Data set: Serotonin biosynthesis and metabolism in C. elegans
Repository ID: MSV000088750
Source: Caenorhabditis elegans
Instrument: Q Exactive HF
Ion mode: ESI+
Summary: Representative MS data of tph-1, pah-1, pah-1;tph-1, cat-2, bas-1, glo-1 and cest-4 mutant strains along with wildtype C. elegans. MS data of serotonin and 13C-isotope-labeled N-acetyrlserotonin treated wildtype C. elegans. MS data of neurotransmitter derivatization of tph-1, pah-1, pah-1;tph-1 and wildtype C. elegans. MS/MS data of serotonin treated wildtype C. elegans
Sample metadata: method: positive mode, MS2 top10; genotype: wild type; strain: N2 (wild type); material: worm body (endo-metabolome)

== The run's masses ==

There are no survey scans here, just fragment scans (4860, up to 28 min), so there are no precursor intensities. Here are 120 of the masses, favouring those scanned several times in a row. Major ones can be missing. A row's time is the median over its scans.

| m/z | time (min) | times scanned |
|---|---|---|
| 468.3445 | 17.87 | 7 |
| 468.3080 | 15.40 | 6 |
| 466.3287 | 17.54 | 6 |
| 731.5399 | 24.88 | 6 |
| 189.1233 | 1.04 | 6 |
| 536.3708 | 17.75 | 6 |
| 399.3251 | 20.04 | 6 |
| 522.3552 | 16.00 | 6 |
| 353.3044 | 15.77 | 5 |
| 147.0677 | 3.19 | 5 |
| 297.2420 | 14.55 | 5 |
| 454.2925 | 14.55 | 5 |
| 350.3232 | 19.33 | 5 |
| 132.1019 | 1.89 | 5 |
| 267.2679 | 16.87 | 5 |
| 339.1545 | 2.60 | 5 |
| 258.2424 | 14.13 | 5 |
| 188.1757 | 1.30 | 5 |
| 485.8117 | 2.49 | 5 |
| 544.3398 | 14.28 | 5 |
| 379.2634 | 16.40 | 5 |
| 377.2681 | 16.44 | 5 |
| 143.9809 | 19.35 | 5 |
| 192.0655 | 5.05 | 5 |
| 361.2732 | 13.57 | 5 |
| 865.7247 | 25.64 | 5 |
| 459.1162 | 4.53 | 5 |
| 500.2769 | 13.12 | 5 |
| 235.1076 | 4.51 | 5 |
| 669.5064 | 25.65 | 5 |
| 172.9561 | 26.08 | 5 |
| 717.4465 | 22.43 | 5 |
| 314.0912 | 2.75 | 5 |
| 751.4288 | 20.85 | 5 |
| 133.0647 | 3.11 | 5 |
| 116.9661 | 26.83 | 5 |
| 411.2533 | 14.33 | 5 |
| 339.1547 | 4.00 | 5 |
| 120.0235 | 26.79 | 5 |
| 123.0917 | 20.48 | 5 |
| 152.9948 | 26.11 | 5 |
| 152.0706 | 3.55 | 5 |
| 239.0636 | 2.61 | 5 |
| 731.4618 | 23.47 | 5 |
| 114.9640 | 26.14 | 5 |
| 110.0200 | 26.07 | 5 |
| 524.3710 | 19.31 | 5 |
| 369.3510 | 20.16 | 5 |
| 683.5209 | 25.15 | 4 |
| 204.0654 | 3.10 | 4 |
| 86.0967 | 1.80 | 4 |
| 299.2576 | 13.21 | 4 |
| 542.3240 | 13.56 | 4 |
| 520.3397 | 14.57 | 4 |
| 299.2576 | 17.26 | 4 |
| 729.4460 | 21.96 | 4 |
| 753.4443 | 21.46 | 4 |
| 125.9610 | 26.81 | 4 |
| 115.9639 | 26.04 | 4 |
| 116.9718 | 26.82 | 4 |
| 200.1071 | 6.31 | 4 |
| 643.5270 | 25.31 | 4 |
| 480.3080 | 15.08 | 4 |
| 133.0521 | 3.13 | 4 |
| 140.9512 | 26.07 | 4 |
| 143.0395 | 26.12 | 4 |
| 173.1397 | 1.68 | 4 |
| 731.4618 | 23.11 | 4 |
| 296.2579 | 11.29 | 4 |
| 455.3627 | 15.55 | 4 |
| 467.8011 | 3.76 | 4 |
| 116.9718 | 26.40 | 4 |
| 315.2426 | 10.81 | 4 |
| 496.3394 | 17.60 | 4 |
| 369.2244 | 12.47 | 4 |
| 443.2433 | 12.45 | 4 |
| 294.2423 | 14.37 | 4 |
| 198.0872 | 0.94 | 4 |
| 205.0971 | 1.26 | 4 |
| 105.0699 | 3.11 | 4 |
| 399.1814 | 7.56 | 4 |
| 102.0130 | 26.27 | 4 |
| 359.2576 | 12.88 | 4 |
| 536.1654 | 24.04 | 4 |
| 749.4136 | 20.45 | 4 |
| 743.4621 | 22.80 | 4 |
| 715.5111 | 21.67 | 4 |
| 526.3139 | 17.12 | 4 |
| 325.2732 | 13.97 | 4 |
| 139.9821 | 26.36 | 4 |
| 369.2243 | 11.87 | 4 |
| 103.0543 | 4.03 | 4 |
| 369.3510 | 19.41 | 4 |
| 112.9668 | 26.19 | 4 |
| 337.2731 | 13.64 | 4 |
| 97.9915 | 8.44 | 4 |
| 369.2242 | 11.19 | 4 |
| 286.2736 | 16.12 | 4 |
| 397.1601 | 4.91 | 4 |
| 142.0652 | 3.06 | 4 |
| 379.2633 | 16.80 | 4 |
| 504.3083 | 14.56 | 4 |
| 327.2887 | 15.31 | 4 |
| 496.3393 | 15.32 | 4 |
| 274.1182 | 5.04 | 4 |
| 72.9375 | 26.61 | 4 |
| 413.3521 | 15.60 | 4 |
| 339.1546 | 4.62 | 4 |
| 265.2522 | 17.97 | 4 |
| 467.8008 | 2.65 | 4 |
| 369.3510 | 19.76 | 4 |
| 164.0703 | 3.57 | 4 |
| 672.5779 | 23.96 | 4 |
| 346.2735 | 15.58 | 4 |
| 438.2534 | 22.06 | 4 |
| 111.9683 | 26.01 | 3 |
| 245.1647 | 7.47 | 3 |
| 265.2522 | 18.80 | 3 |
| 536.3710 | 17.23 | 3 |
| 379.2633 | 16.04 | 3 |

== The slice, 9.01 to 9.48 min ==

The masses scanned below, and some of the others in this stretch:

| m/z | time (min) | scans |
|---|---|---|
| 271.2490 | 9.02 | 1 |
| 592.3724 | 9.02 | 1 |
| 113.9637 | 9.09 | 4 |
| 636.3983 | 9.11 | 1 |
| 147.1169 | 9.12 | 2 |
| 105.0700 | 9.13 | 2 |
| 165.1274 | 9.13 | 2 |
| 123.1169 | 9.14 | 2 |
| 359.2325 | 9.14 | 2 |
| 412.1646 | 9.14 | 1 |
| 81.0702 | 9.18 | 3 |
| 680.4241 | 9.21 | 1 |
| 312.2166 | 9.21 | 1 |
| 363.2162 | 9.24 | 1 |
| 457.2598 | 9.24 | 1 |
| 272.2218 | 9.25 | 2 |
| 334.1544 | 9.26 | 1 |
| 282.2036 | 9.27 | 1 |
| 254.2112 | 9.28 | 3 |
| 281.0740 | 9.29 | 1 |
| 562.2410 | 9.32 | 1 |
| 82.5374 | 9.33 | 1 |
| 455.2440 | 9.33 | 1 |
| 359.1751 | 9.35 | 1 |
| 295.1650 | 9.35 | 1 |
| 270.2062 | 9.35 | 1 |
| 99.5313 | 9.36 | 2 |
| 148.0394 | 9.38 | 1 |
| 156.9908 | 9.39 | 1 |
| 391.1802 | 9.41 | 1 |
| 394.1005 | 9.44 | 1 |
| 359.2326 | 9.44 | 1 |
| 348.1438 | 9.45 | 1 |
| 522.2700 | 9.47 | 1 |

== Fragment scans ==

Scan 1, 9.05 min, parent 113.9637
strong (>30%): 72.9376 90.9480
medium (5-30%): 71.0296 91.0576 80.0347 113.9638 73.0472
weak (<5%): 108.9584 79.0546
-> Probably not a sample metabolite as such: iron adduct ion, FeC2H4NO+.

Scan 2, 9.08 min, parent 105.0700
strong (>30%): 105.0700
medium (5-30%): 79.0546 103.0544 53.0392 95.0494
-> Ion formula C8H9+; adduct and structure open.
Peak assignments:
  53.0392 C4H5+
  79.0546 C6H7+
  105.0700 C8H9+ (precursor)

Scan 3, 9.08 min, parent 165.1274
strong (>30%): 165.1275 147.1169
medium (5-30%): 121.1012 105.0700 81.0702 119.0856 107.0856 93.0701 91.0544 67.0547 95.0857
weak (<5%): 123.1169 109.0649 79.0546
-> Ion formula C11H17O+; adduct and structure open.
Peak assignments:
  67.0547 C5H7+
  79.0546 C6H7+
  81.0702 C6H9+
  91.0544 C7H7+
  93.0701 C7H9+
  95.0857 C7H11+
  105.0700 C8H9+
  107.0856 C8H11+
  109.0649 C7H9O+
  119.0856 C9H11+
  121.1012 C9H13+
  123.1169 C9H15+
  147.1169 C11H15+
  165.1275 C11H17O+ (precursor)

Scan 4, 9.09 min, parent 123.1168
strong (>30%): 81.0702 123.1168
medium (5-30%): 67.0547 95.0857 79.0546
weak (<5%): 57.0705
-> Ion formula C9H15+; adduct and structure open.
Peak assignments:
  67.0547 C5H7+
  79.0546 C6H7+
  81.0702 C6H9+
  95.0857 C7H11+
  123.1168 C9H15+ (precursor)

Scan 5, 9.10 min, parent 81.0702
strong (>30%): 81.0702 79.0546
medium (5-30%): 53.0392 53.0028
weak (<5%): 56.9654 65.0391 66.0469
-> Ion formula C6H9+; adduct and structure open.

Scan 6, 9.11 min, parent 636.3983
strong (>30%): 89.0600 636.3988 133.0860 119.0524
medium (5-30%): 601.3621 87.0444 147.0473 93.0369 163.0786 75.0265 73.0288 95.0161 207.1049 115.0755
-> Precursor loses H2O + NH3 to 601.3621. Low-mass fragments fit 133.0860 C6H13O3+, 115.0755 C6H11O2+, 89.0600 C4H9O2+, 87.0444 C4H7O2+, 73.0288 C3H5O2+. Often a marker: 133.0860 (polyethylene glycol unit), 89.0600 (polyethylene glycol unit); isomers are possible. No formula scored well. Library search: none.

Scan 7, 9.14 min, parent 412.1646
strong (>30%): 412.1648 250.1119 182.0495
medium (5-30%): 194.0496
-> Ion C17H26N5O5S+, likely [M+H]+ of C17H25N5O5S; structure open.
Candidates for C17H25N5O5S [M+H]+, with the chance of each:
  CSc1nc(NCC=C(C)C)c2ncn(C3OC(CO)C(O)C(O)C3O)c2n1 (in silico): 21%
  not listed: 79%
Peak assignments:
  182.0495 C6H8N5S+
  194.0496 C7H8N5S+
  250.1119 C11H16N5S+
  412.1648 C17H26N5O5S+ (precursor)

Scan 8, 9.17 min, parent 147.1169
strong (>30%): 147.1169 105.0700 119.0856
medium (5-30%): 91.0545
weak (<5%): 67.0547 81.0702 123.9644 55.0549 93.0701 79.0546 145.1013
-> Ion formula C11H15+; adduct and structure open.
Peak assignments:
  55.0549 C4H7+
  67.0547 C5H7+
  81.0702 C6H9+
  91.0545 C7H7+
  93.0701 C7H9+
  105.0700 C8H9+
  119.0856 C9H11+
  147.1169 C11H15+ (precursor)

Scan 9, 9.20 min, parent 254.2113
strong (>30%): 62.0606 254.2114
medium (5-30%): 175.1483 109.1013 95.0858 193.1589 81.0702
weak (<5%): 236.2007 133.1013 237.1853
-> [M+H]+ of NAE 13:2, C15H27NO2 (rule-based lipid annotation). The chain is known only by its carbons and double bonds.
Peak assignments:
  62.0606 C2H8NO+
  81.0702 C6H9+
  95.0858 C7H11+
  109.1013 C8H13+
  175.1483 C13H19+
  193.1589 C13H21O+
  236.2007 C15H26NO+
  254.2114 C15H28NO2+ (precursor)

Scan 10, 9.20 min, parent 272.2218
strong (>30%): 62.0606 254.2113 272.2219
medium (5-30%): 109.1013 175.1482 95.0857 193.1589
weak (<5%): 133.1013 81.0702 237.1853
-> Ion C15H30NO3+, likely [M+H]+ of C15H29NO3; structure open.
Candidates for C15H29NO3 [M+H]+, with the chance of each:
  CC(=O)CCCCCCCCCCC(=O)NCCO (in silico): 14%
  not listed: 86%
Peak assignments:
  62.0606 C2H8NO+
  95.0857 C7H11+
  109.1013 C8H13+
  175.1482 C13H19+
  193.1589 C13H21O+
  254.2113 C15H28NO2+
  272.2219 C15H30NO3+ (precursor)

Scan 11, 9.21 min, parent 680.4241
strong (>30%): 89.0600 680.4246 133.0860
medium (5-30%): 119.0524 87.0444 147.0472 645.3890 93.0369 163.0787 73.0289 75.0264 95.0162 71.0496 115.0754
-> Precursor loses H2O + NH3 to 645.3890. Low-mass fragments fit 133.0860 C6H13O3+, 115.0754 C6H11O2+, 89.0600 C4H9O2+, 87.0444 C4H7O2+, 73.0289 C3H5O2+, 71.0496 C4H7O+. Often a marker: 133.0860 (polyethylene glycol unit), 89.0600 (polyethylene glycol unit); isomers are possible. No formula scored well. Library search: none.

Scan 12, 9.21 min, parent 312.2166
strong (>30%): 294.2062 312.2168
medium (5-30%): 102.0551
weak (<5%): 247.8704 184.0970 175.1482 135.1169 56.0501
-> Ion formula C17H30NO4+; adduct and structure open.
Peak assignments:
  102.0551 C4H8NO2+
  184.0970 C9H14NO3+
  294.2062 C17H28NO3+
  312.2168 C17H30NO4+ (precursor)

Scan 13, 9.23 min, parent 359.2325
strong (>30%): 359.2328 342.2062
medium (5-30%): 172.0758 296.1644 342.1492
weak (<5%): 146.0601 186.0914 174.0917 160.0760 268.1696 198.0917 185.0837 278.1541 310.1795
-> Ion C21H31N2O3+, likely [M+H]+ of C21H30N2O3; structure open.
Peak assignments:
  146.0601 C9H8NO+
  160.0760 C10H10NO+
  172.0758 C11H10NO+
  174.0917 C11H12NO+
  186.0914 C12H12NO+
  198.0917 C13H12NO+
  268.1696 C18H22NO+
  278.1541 C19H20NO+
  296.1644 C19H22NO2+
  310.1795 C20H24NO2+
  342.2062 C21H28NO3+
  359.2328 C21H31N2O3+ (precursor)

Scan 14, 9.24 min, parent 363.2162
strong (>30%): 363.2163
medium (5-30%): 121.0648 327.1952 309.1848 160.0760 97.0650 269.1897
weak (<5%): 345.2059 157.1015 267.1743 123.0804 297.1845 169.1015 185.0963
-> Level 3: C21H30O5 | [M+H]+ | Hydrocortisone or isomer | CC12CCC(=O)C=C1CCC1C2C(O)CC2(C)C1CCC2(O)C(=O)CO.
Peak assignments:
  97.0650 C6H9O+
  121.0648 C8H9O+
  123.0804 C8H11O+
  157.1015 C12H13+
  169.1015 C13H13+
  185.0963 C13H13O+
  267.1743 C19H23O+
  269.1897 C19H25O+
  297.1845 C20H25O2+
  309.1848 C21H25O2+
  327.1952 C21H27O3+
  345.2059 C21H29O4+
  363.2163 C21H31O5+ (precursor)

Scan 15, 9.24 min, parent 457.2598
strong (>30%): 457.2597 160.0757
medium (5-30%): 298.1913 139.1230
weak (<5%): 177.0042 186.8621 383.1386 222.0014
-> Best ion formula, uncertain: C28H33N4O2+.
Peak assignments:
  139.1230 C8H15N2+
  160.0757 C10H10NO+
  298.1913 C18H24N3O+
  457.2597 C28H33N4O2+ (precursor)

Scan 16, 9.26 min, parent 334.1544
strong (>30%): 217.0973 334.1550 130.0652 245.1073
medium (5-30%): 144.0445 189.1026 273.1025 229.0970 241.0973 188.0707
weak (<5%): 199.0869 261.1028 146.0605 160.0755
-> Ion C20H20N3O2+, likely [M+H]+ of C20H19N3O2; structure open.
Peak assignments:
  130.0652 C9H8N+
  144.0445 C9H6NO+
  188.0707 C11H10NO2+
  189.1026 C11H13N2O+
  199.0869 C12H11N2O+
  217.0973 C12H13N2O2+
  229.0970 C13H13N2O2+
  241.0973 C14H13N2O2+
  245.1073 C17H13N2+
  261.1028 C17H13N2O+
  273.1025 C18H13N2O+
  334.1550 C20H20N3O2+ (precursor)

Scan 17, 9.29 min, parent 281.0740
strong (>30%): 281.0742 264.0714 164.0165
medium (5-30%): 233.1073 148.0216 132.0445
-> Ion C16H13N2OS+, likely [M+H]+ of C16H12N2OS; structure open.
Candidates for C16H12N2OS [M+H]+, with the chance of each:
  3-(1H-indol-3-ylsulfinyl)-1H-indole, O=S(c1c[nH]c2ccccc12)c1c[nH]c2ccccc12: 34%
  2-(1H-indol-2-ylsulfinyl)-1H-indole, O=S(c1cc2ccccc2[nH]1)c1cc2ccccc2[nH]1: 10%
  not listed: 56%
Peak assignments:
  132.0445 C8H6NO+
  148.0216 C8H6NS+
  164.0165 C8H6NOS+
  233.1073 C16H13N2+
  264.0714 C16H12N2S+•
  281.0742 C16H13N2OS+ (precursor)

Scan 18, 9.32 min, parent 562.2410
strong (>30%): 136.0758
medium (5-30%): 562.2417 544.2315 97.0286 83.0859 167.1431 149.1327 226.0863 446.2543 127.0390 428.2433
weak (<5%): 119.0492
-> Precursor loses H2O to 544.2315. Ranked ion formulas (unconfirmed): C30H37NNaO8+ 0.56; C27H41KNO9+ 0.12. The first would be C30H37NO8 as [M+Na]+. If C30H37NNaO8+: fragment formulas: 544.2315 C30H35NNaO7+, 428.2433 C25H34NO5+, 226.0863 C14H12NO2+, 167.1431 C11H19O+, 149.1327 C11H17+, 136.0758 C8H10NO+, 127.0390 C6H7O3+, 119.0492 C8H7O+, 97.0286 C5H5O2+, 83.0859 C6H11+. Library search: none.

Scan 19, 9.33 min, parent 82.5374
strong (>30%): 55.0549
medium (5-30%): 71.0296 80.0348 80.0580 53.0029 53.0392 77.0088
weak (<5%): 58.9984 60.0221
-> No formula scored well. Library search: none.

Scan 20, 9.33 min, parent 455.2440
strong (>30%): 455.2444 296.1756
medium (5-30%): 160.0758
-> Ranked ion formulas (unconfirmed): C28H31N4O2+ 0.32. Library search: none.

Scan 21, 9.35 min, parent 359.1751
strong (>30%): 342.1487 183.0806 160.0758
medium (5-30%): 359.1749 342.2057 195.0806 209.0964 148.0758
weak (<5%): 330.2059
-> [M+H]+ of C23H22N2O2; best candidate, uncertain: 3-[2-[(3-phenoxyphenyl)methylamino]ethyl]-1H-indol-5-ol, Oc1ccc2[nH]cc(CCNCc3cccc(Oc4ccccc4)c3)c2c1.
Candidates for C23H22N2O2 [M+H]+, with the chance of each:
  3-[2-[(3-phenoxyphenyl)methylamino]ethyl]-1H-indol-5-ol, Oc1ccc2[nH]cc(CCNCc3cccc(Oc4ccccc4)c3)c2c1: 58%
  2-[5-[(3-phenoxyphenyl)methoxy]-1H-indol-3-yl]ethanamine, NCCc1c[nH]c2ccc(OCc3cccc(Oc4ccccc4)c3)cc12: 6%
  2-[5-[(2-phenoxyphenyl)methoxy]-1H-indol-3-yl]ethanamine, NCCc1c[nH]c2ccc(OCc3ccccc3Oc3ccccc3)cc12: 5%
  not listed: 31%
Peak assignments:
  148.0758 C9H10NO+
  160.0758 C10H10NO+
  183.0806 C13H11O+
  195.0806 C14H11O+
  209.0964 C15H13O+
  342.1487 C23H20NO2+
  359.1749 C23H23N2O2+ (precursor)

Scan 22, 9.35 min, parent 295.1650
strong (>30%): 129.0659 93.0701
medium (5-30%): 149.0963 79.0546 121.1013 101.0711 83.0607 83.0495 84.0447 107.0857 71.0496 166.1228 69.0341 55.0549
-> Ion C15H23N2O4+, likely [M+H]+ of C15H22N2O4; structure open.
Peak assignments:
  55.0549 C4H7+
  69.0341 C4H5O+
  71.0496 C4H7O+
  79.0546 C6H7+
  83.0495 C5H7O+
  83.0607 C4H7N2+
  84.0447 C4H6NO+
  93.0701 C7H9+
  101.0711 C4H9N2O+
  107.0857 C8H11+
  121.1013 C9H13+
  129.0659 C5H9N2O2+
  149.0963 C10H13O+
  166.1228 C10H16NO+

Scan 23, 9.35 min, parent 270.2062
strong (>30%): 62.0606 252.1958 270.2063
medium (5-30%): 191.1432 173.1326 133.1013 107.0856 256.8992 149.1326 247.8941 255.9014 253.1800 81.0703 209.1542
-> Tentatively the lipid NAE 13:2;O (C15H27NO3, [M+H]+).
Peak assignments:
  62.0606 C2H8NO+
  81.0703 C6H9+
  107.0856 C8H11+
  133.1013 C10H13+
  149.1326 C11H17+
  173.1326 C13H17+
  191.1432 C13H19O+
  209.1542 C13H21O2+
  252.1958 C15H26NO2+
  253.1800 C15H25O3+
  270.2063 C15H28NO3+ (precursor)

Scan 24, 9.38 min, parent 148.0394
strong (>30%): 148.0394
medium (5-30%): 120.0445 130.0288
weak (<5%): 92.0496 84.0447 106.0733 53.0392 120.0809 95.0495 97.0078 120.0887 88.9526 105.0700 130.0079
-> Ion C8H6NO2+, likely [M+H]+ of C8H5NO2; structure open.
Candidates for C8H5NO2 [M+H]+, with the chance of each:
  Isatin, O=C1C(O)=Nc2ccccc21: 38%
  Phthalimide, O=C1N=C(O)c2ccccc21: 8%
  not listed: 54%
Peak assignments:
  92.0496 C6H6N+
  120.0445 C7H6NO+
  148.0394 C8H6NO2+ (precursor)

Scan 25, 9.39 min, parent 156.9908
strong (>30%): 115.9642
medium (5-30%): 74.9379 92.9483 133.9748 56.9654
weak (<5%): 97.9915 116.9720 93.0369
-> Likely inorganic or metal-containing ion.

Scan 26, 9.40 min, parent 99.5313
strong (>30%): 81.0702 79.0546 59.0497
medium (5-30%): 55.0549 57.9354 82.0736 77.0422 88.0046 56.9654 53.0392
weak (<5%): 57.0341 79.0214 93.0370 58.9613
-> No formula scored well. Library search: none.

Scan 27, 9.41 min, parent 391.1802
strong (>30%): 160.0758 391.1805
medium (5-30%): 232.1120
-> Ranked ion formulas (unconfirmed): C27H23N2O+ 0.74. The first would be C27H22N2O as [M+H]+. If C27H23N2O+: assigned product ions: 232.1120 C17H14N+, 160.0758 C10H10NO+. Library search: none.

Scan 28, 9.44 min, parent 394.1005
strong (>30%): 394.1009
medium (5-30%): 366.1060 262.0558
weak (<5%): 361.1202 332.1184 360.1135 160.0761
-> Precursor loses CO to 366.1060. Ranked ion formulas (unconfirmed): C24H16N3OS+ 0.60. The first would be C24H15N3OS as [M+H]+. If C24H16N3OS+: assigned product ions: 366.1060 C23H16N3S+, 360.1135 C24H14N3O+, 332.1184 C23H14N3+. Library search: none.

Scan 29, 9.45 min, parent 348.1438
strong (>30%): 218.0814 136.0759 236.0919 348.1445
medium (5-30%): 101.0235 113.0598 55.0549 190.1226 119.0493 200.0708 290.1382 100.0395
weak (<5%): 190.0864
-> Best ion formula, uncertain: C18H22NO6+.
Peak assignments:
  55.0549 C4H7+
  100.0395 C4H6NO2+
  101.0235 C4H5O3+
  113.0598 C6H9O2+
  119.0493 C8H7O+
  136.0759 C8H10NO+
  190.1226 C12H16NO+
  200.0708 C12H10NO2+
  218.0814 C12H12NO3+
  236.0919 C12H14NO4+
  290.1382 C16H20NO4+
  348.1445 C18H22NO6+ (precursor)

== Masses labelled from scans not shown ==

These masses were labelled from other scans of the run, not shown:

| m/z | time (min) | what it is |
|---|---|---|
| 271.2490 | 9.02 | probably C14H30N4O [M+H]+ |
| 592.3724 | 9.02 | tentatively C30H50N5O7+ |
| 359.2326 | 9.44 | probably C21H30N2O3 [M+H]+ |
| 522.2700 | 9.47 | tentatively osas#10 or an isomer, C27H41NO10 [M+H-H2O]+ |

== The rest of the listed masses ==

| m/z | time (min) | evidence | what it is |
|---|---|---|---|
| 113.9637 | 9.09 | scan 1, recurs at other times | probably an iron adduct ion (perhaps background, or a peak's tail) |
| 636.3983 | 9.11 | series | likely an ethoxylated polymer, one of a series with steps of C2H4O |
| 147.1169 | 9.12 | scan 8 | C11H15+ |
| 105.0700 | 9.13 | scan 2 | C8H9+ |
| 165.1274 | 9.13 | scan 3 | C11H17O+ |
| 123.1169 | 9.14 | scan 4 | C9H15+ |
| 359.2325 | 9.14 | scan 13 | probably C21H30N2O3 [M+H]+ |
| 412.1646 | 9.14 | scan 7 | probably C17H25N5O5S [M+H]+ |
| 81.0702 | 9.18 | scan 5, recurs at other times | probably C6H9+ (perhaps background, or a peak's tail) |
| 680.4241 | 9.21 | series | likely an ethoxylated polymer, one of a series with steps of C2H4O |
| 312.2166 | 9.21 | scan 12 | C17H30NO4+ |
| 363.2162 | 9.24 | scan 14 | tentatively Hydrocortisone or an isomer, C21H30O5 [M+H]+ |
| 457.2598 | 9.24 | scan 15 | tentatively C28H33N4O2+ |
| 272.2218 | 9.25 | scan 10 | probably C15H29NO3 [M+H]+ |
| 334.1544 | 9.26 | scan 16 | probably C20H19N3O2 [M+H]+ |
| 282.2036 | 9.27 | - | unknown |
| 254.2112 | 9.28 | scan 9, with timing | NAE 13:2, C15H27NO2 [M+H]+, though it may just be [M+H-H2O]+ of the molecule that gives 272.2218 (C15H29NO3) |
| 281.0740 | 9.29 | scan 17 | probably C16H12N2OS [M+H]+ |
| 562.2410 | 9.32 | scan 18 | unknown |
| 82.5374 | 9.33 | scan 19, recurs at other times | unknown (perhaps background, or a peak's tail) |
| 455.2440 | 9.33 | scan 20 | unknown |
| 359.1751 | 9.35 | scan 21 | tentatively 3-[2-[(3-phenoxyphenyl)methylamino]ethyl]-1H-indol-5-ol, C23H22N2O2 [M+H]+ |
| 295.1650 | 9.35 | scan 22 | probably C15H22N2O4 [M+H]+ |
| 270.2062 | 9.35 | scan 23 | tentatively NAE 13:2;O, C15H27NO3 [M+H]+ |
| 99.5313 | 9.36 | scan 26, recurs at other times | unknown (perhaps background, or a peak's tail) |
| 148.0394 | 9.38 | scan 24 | probably C8H5NO2 [M+H]+ |
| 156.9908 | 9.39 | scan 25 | probably an inorganic or metal-containing ion |
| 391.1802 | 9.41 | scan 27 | unknown |
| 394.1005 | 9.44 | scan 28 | unknown |
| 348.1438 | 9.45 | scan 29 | tentatively C18H22NO6+ |